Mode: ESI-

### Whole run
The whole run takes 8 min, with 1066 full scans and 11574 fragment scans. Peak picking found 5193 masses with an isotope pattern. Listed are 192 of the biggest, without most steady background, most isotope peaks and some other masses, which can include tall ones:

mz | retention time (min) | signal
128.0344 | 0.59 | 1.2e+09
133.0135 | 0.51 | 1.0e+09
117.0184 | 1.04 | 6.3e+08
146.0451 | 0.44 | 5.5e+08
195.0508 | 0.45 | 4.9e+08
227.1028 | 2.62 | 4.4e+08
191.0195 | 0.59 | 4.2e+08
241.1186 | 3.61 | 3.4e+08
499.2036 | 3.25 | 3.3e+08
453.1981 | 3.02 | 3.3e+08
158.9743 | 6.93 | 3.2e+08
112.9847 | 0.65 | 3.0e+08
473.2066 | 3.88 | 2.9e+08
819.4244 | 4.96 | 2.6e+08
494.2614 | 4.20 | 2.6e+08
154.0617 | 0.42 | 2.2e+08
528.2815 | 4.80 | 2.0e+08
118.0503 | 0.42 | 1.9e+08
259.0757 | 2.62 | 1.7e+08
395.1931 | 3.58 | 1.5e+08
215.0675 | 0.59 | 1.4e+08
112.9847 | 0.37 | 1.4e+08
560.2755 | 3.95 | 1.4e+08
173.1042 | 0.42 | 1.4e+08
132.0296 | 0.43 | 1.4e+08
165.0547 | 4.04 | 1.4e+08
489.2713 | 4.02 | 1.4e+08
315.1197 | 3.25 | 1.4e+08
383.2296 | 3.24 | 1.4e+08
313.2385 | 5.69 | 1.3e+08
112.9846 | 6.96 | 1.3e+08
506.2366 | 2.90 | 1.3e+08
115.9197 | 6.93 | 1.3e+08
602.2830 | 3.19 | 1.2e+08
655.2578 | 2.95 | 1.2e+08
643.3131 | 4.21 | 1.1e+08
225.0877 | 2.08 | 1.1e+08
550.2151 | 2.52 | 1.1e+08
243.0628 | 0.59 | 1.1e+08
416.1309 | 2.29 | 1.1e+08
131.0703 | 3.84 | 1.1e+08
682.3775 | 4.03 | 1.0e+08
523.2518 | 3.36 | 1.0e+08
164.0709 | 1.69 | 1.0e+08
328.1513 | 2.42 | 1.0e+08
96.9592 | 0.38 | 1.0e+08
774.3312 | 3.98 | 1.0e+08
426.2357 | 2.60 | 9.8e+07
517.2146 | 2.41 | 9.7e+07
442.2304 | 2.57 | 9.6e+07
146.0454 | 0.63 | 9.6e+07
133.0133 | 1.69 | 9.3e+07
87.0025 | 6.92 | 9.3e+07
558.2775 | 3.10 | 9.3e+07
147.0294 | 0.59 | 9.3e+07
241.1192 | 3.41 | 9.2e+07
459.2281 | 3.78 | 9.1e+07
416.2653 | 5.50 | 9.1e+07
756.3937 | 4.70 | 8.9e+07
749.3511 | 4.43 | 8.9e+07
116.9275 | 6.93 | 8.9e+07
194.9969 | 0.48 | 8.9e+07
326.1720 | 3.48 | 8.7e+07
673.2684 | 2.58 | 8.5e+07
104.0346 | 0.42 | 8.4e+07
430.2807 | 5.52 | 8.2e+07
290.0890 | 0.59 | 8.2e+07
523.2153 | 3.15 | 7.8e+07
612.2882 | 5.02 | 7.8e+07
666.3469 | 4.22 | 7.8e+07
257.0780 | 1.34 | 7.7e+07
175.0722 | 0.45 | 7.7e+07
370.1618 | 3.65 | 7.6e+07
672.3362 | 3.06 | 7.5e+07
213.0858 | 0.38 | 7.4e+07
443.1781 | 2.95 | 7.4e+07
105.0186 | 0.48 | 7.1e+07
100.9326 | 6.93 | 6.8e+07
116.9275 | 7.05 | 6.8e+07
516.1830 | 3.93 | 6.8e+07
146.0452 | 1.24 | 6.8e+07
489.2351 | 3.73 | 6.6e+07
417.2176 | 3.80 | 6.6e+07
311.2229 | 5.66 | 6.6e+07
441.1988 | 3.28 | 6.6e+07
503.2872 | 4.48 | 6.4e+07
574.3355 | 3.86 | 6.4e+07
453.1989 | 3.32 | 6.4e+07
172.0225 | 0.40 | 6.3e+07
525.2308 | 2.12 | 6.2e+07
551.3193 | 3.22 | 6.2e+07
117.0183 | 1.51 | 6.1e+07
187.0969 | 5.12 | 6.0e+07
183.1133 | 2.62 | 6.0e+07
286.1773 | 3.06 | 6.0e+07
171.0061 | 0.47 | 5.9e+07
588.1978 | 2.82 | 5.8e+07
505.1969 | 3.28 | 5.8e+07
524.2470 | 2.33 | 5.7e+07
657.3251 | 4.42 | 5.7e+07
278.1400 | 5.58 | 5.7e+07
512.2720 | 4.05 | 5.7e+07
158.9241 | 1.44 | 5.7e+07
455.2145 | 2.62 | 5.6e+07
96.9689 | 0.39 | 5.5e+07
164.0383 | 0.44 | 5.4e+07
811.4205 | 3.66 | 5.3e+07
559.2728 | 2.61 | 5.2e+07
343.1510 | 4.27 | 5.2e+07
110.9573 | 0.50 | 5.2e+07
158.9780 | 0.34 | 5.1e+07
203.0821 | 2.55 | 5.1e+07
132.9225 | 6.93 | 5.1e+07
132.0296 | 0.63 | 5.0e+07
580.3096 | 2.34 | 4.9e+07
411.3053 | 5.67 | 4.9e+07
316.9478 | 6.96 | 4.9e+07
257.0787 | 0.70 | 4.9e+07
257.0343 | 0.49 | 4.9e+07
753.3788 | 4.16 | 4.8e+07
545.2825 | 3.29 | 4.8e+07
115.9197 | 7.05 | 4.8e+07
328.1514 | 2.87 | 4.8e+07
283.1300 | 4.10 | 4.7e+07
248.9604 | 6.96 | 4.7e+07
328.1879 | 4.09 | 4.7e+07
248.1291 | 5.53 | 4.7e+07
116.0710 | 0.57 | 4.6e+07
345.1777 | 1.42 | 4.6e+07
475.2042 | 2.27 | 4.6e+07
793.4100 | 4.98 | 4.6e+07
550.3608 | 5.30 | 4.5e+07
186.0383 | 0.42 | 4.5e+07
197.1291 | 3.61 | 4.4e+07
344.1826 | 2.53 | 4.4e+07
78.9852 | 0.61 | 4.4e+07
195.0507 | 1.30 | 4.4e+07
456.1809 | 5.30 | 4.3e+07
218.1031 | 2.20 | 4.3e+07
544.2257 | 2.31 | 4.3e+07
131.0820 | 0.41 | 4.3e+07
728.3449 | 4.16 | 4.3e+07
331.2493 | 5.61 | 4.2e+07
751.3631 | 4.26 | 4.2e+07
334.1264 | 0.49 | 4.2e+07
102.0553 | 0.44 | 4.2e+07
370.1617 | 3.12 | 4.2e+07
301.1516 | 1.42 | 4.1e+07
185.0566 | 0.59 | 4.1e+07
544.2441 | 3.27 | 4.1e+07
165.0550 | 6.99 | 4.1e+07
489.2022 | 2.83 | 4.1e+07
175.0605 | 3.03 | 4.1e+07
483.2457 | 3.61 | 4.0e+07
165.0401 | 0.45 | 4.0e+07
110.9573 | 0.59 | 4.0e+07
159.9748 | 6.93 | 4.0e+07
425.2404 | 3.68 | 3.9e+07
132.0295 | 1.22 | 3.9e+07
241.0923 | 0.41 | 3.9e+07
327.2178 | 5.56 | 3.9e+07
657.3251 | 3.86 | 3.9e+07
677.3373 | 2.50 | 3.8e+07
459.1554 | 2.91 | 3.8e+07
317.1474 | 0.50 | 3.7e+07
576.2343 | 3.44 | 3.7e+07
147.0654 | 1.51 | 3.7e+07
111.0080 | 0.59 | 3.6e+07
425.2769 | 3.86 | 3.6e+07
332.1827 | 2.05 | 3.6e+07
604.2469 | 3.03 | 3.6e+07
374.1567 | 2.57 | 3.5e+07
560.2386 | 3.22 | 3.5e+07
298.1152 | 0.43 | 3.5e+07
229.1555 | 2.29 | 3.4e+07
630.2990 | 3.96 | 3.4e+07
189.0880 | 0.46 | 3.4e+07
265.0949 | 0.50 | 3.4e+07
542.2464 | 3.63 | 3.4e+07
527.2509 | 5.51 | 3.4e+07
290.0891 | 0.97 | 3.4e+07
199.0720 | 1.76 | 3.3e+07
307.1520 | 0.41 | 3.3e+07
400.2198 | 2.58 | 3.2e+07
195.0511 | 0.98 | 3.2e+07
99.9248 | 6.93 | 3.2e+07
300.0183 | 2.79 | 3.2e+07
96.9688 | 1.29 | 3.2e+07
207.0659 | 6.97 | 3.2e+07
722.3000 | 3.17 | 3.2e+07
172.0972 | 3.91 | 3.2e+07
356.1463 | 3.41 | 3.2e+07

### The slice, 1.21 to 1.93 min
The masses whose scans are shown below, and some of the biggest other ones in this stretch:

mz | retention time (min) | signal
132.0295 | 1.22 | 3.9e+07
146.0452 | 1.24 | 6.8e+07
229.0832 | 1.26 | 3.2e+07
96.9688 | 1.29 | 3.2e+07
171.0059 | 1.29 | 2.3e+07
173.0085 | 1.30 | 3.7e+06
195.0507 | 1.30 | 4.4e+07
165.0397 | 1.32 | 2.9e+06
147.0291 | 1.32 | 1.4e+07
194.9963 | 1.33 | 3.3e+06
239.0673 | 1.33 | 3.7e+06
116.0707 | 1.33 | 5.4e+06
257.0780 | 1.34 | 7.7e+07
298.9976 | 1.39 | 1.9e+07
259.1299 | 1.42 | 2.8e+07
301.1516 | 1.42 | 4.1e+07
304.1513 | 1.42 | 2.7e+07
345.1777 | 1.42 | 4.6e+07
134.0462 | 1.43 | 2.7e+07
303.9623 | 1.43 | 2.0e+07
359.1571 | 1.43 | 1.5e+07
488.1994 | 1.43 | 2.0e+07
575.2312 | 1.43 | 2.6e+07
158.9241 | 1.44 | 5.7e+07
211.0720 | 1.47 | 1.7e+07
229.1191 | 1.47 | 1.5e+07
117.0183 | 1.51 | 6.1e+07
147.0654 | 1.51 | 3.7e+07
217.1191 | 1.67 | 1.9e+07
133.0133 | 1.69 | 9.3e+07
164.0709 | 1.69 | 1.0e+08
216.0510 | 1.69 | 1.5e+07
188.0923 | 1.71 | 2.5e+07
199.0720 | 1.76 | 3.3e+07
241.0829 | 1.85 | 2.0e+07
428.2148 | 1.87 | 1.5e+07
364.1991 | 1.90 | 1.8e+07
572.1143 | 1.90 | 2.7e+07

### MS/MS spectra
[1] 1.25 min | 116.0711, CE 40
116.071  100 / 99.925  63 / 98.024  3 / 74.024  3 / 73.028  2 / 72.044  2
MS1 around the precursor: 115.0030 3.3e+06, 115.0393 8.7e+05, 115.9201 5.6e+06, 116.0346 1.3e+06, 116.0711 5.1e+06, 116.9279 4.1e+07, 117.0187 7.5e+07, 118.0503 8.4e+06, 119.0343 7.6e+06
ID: Composition C5H10NO2-; not identified further. The spectrum may be mixed.

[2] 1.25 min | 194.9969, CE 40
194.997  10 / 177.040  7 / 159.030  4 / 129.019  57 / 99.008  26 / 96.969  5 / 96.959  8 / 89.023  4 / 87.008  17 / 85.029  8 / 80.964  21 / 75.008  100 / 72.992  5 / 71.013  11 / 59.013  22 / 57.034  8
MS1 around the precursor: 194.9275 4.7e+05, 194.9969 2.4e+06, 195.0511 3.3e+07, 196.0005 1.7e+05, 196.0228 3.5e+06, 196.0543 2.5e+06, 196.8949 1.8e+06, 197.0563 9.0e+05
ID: Assigned ions: 129.019 C5H5O4-, 99.008 C4H3O3-, 75.008 C2H3O3-, 59.013 C2H3O2-. C5H7O6S-; most likely C5H8O6S as [M-H]-. No structure assigned. The spectrum may be mixed.

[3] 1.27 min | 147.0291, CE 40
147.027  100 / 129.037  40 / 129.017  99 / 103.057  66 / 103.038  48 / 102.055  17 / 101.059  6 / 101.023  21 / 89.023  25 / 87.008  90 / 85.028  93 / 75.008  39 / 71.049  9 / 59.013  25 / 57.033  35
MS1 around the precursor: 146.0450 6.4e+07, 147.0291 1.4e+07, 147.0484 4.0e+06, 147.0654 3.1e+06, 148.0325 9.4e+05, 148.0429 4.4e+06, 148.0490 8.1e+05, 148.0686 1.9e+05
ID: Neutral losses: H2O (water) to 129.017, CO2 (carbon dioxide) to 103.038, C2H4O2 (acetic acid) to 87.008. Level 3: C5H8O5 | [M-H]- | 3-Hydroxyglutaric acid or isomer | C(O)(CC(=O)O)CC(=O)O Alternative with the same formula: Citramalic acid (CC(O)(CC(=O)O)C(=O)O). Compound class: Hydroxy acids and derivatives.

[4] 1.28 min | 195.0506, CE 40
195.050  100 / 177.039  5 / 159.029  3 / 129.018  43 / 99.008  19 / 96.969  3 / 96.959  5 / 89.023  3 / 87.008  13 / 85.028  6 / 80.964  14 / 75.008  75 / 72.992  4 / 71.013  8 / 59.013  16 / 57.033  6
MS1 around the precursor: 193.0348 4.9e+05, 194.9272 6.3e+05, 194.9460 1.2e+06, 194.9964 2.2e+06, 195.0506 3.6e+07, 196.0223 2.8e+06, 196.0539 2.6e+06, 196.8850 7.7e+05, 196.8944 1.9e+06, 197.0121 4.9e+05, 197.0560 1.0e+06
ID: Assigned product ions: 129.018 C5H5O4-, 75.008 C2H3O3-. Level 3: C6H12O7 | [M-H]- | Gluconic acid or isomer | C(=O)(O)C(O)C(O)C(O)C(O)CO. Class: Organooxygen compounds.

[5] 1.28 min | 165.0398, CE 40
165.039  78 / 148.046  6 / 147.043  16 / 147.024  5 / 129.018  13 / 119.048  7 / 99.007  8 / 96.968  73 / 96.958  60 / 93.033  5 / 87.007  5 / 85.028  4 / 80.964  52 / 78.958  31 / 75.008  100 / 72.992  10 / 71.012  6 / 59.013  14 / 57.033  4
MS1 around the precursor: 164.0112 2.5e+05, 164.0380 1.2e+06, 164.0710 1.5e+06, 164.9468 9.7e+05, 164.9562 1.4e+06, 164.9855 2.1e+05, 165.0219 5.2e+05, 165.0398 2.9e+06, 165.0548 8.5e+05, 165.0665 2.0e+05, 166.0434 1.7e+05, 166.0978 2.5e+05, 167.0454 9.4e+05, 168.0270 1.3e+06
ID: Fragment formulas: 129.018 C5H5O4-, 75.008 C2H3O3-, 59.013 C2H3O2-. Composition C5H9O6-; not identified further. Some main peaks are unassigned, so the spectrum may be mixed. The spectrum may be mixed.

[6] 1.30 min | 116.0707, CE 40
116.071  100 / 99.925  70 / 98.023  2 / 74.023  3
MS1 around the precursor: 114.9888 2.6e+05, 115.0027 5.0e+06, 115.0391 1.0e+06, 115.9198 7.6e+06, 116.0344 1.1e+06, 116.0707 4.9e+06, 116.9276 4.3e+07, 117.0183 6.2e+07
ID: C5H10NO2-; most likely C5H11NO2 as [M-H]-. No structure assigned. The spectrum may be mixed.

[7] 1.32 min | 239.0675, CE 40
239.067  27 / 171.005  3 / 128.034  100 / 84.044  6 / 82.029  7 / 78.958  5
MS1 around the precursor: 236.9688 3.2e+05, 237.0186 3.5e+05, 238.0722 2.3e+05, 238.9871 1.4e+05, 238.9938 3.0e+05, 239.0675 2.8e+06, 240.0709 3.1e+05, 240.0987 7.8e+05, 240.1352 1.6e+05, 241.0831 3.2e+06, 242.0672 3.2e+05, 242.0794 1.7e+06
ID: Fragments: 128.034 C5H6NO3-, 84.044 C4H6NO-, 82.029 C4H4NO-. Composition C10H11N2O5-; not identified further.

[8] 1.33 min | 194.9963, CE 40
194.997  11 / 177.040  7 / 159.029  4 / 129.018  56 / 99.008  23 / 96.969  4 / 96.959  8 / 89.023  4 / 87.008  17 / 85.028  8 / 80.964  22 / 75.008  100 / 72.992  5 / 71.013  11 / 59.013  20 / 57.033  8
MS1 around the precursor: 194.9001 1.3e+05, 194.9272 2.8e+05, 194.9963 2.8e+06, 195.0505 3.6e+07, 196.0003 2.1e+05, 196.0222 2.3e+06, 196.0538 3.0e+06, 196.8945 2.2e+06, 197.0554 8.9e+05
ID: Peaks explained: 129.018 C5H5O4-, 99.008 C4H3O3-, 75.008 C2H3O3-. C5H7O6S-; most likely C5H8O6S as [M-H]-. No structure assigned. The spectrum may be mixed.

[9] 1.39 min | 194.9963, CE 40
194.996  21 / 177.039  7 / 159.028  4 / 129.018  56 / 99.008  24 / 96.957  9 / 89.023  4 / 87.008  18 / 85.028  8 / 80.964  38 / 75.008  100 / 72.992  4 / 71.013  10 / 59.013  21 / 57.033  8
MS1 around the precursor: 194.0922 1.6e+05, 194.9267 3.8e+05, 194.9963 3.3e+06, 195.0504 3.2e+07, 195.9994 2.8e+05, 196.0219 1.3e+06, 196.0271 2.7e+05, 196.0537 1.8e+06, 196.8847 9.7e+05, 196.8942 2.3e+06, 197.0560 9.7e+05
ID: C5H7O6S-; most likely C5H8O6S as [M-H]-. No structure assigned. The spectrum may be mixed.

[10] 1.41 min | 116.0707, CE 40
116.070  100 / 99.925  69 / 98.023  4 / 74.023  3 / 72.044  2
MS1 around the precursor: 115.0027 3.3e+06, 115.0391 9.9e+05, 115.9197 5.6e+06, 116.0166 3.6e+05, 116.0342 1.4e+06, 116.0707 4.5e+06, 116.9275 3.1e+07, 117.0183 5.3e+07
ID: Composition C5H10NO2-; not identified further. Possibly formed in the source. The spectrum may be mixed.

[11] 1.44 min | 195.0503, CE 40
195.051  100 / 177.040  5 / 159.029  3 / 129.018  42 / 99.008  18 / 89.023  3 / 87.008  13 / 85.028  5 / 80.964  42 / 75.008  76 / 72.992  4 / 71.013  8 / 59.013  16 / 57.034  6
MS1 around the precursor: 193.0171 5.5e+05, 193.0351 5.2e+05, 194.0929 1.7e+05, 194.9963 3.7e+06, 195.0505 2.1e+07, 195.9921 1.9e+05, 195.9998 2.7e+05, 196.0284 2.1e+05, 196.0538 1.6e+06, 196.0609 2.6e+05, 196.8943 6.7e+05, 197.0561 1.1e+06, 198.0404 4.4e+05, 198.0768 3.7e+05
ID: Assigned ions: 129.018 C5H5O4-, 99.008 C4H3O3-, 75.008 C2H3O3-, 59.013 C2H3O2-. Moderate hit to Gluconic acid, O=C(O)C(O)C(O)C(O)C(O)CO; C6H12O7 as [M-H]-. The formula is firmer than the structure. (Organic oxygen compounds > Organooxygen compounds)

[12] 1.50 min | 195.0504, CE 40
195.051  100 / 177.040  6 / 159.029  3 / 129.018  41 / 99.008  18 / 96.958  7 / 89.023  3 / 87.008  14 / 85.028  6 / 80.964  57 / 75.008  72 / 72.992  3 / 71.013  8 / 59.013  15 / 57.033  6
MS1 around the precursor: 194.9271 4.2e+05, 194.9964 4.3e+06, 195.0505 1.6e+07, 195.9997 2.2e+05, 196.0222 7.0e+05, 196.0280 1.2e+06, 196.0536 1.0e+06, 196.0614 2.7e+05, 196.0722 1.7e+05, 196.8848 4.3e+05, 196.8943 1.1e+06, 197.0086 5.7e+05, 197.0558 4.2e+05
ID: Tentative: Gluconic acid (C6H12O7, [M-H]-), O=C(O)C(O)C(O)C(O)C(O)CO, or a close isomer. Class: Organic oxygen compounds > Organooxygen compounds.

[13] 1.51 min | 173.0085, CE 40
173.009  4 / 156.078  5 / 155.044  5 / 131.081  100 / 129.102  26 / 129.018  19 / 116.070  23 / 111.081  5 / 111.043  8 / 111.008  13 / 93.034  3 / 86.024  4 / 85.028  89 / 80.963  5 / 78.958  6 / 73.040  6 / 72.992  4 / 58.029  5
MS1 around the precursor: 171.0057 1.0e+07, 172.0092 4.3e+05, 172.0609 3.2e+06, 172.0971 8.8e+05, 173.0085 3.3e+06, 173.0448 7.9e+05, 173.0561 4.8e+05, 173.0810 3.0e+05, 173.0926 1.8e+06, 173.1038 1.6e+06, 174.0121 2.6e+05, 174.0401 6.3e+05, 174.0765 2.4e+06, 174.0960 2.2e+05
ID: Peaks explained: 129.018 C5H5O4-, 111.008 C5H3O3-, 85.028 C4H5O2-. C6H5O6-; most likely C6H6O6 as [M-H]-. No structure assigned. The spectrum may be mixed.

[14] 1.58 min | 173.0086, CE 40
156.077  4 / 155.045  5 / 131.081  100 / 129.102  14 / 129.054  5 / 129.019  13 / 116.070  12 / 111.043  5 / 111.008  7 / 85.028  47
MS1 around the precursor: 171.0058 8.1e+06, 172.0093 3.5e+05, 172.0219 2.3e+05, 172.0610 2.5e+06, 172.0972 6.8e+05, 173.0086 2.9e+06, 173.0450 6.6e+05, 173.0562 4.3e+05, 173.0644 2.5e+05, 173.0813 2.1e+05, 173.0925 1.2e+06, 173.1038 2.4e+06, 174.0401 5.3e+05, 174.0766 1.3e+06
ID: Assigned ions: 129.019 C5H5O4-, 111.008 C5H3O3-, 85.028 C4H5O2-. C6H5O6-; most likely C6H6O6 as [M-H]-. No structure assigned. Some main peaks are unassigned, so the spectrum may be mixed. The spectrum may be mixed.

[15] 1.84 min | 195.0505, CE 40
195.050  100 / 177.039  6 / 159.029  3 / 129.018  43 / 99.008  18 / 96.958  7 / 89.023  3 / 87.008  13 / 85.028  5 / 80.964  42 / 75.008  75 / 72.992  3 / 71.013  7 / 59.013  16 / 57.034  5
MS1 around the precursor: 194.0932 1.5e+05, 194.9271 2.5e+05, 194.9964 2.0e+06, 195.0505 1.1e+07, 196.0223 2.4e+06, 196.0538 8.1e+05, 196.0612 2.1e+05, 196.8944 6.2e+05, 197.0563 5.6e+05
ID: Marker ions: 59.013 acetate or sugar cross-ring ion. Level 3: C6H12O7 | [M-H]- | Gluconic acid or isomer | O=C(O)C(O)C(O)C(O)C(O)CO. (Organic oxygen compounds / Organooxygen compounds)

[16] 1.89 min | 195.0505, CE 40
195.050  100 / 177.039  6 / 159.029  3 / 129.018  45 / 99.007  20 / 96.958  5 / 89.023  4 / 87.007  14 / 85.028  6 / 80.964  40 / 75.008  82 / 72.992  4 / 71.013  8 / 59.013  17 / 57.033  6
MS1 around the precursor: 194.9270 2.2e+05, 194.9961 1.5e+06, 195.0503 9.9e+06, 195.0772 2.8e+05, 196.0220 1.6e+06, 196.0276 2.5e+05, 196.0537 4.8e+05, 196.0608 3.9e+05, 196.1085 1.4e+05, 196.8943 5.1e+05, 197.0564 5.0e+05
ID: Assigned ions: 129.018 C5H5O4-, 99.007 C4H3O3-, 75.008 C2H3O3-. Formula C6H12O7, ion [M-H]-. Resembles Gluconic acid (O=C(O)C(O)C(O)C(O)C(O)CO) but not peak for peak; possibly an isomer. Belongs to Organooxygen compounds.

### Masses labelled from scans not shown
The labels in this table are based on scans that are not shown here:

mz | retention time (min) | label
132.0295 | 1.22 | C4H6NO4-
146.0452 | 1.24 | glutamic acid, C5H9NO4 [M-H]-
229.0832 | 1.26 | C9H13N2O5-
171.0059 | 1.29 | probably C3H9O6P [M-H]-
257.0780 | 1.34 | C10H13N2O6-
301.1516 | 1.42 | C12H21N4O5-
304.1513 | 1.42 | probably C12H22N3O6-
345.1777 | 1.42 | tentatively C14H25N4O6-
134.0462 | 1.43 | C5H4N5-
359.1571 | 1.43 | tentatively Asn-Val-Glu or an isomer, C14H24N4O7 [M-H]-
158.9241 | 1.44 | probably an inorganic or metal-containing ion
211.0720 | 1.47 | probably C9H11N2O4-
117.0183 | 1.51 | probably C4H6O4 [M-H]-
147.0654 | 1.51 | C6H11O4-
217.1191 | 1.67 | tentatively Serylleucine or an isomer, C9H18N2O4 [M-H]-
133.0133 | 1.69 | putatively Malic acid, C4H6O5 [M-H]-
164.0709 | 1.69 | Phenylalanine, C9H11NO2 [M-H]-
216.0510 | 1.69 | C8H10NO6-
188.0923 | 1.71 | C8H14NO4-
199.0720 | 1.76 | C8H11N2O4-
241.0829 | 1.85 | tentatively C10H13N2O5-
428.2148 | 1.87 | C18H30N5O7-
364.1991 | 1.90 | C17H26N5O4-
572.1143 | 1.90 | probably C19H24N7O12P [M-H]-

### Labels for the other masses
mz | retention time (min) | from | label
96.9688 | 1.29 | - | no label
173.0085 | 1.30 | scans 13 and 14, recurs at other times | probably C6H6O6 [M-H]- (the spectrum may be mixed) (perhaps background, or a peak's tail)
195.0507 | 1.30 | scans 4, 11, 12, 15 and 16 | tentatively Gluconic acid or an isomer, C6H12O7 [M-H]-
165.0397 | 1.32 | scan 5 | probably C5H9O6- (the spectrum may be mixed)
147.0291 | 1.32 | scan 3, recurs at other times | tentatively 3-Hydroxyglutaric acid or an isomer, C5H8O5 [M-H]- (perhaps background, or a peak's tail)
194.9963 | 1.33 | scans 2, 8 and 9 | probably C5H8O6S [M-H]- (the spectrum may be mixed)
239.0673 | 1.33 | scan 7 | C10H11N2O5-
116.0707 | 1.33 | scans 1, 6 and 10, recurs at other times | probably C5H11NO2 [M-H]- (the spectrum may be mixed) (perhaps background, or a peak's tail)
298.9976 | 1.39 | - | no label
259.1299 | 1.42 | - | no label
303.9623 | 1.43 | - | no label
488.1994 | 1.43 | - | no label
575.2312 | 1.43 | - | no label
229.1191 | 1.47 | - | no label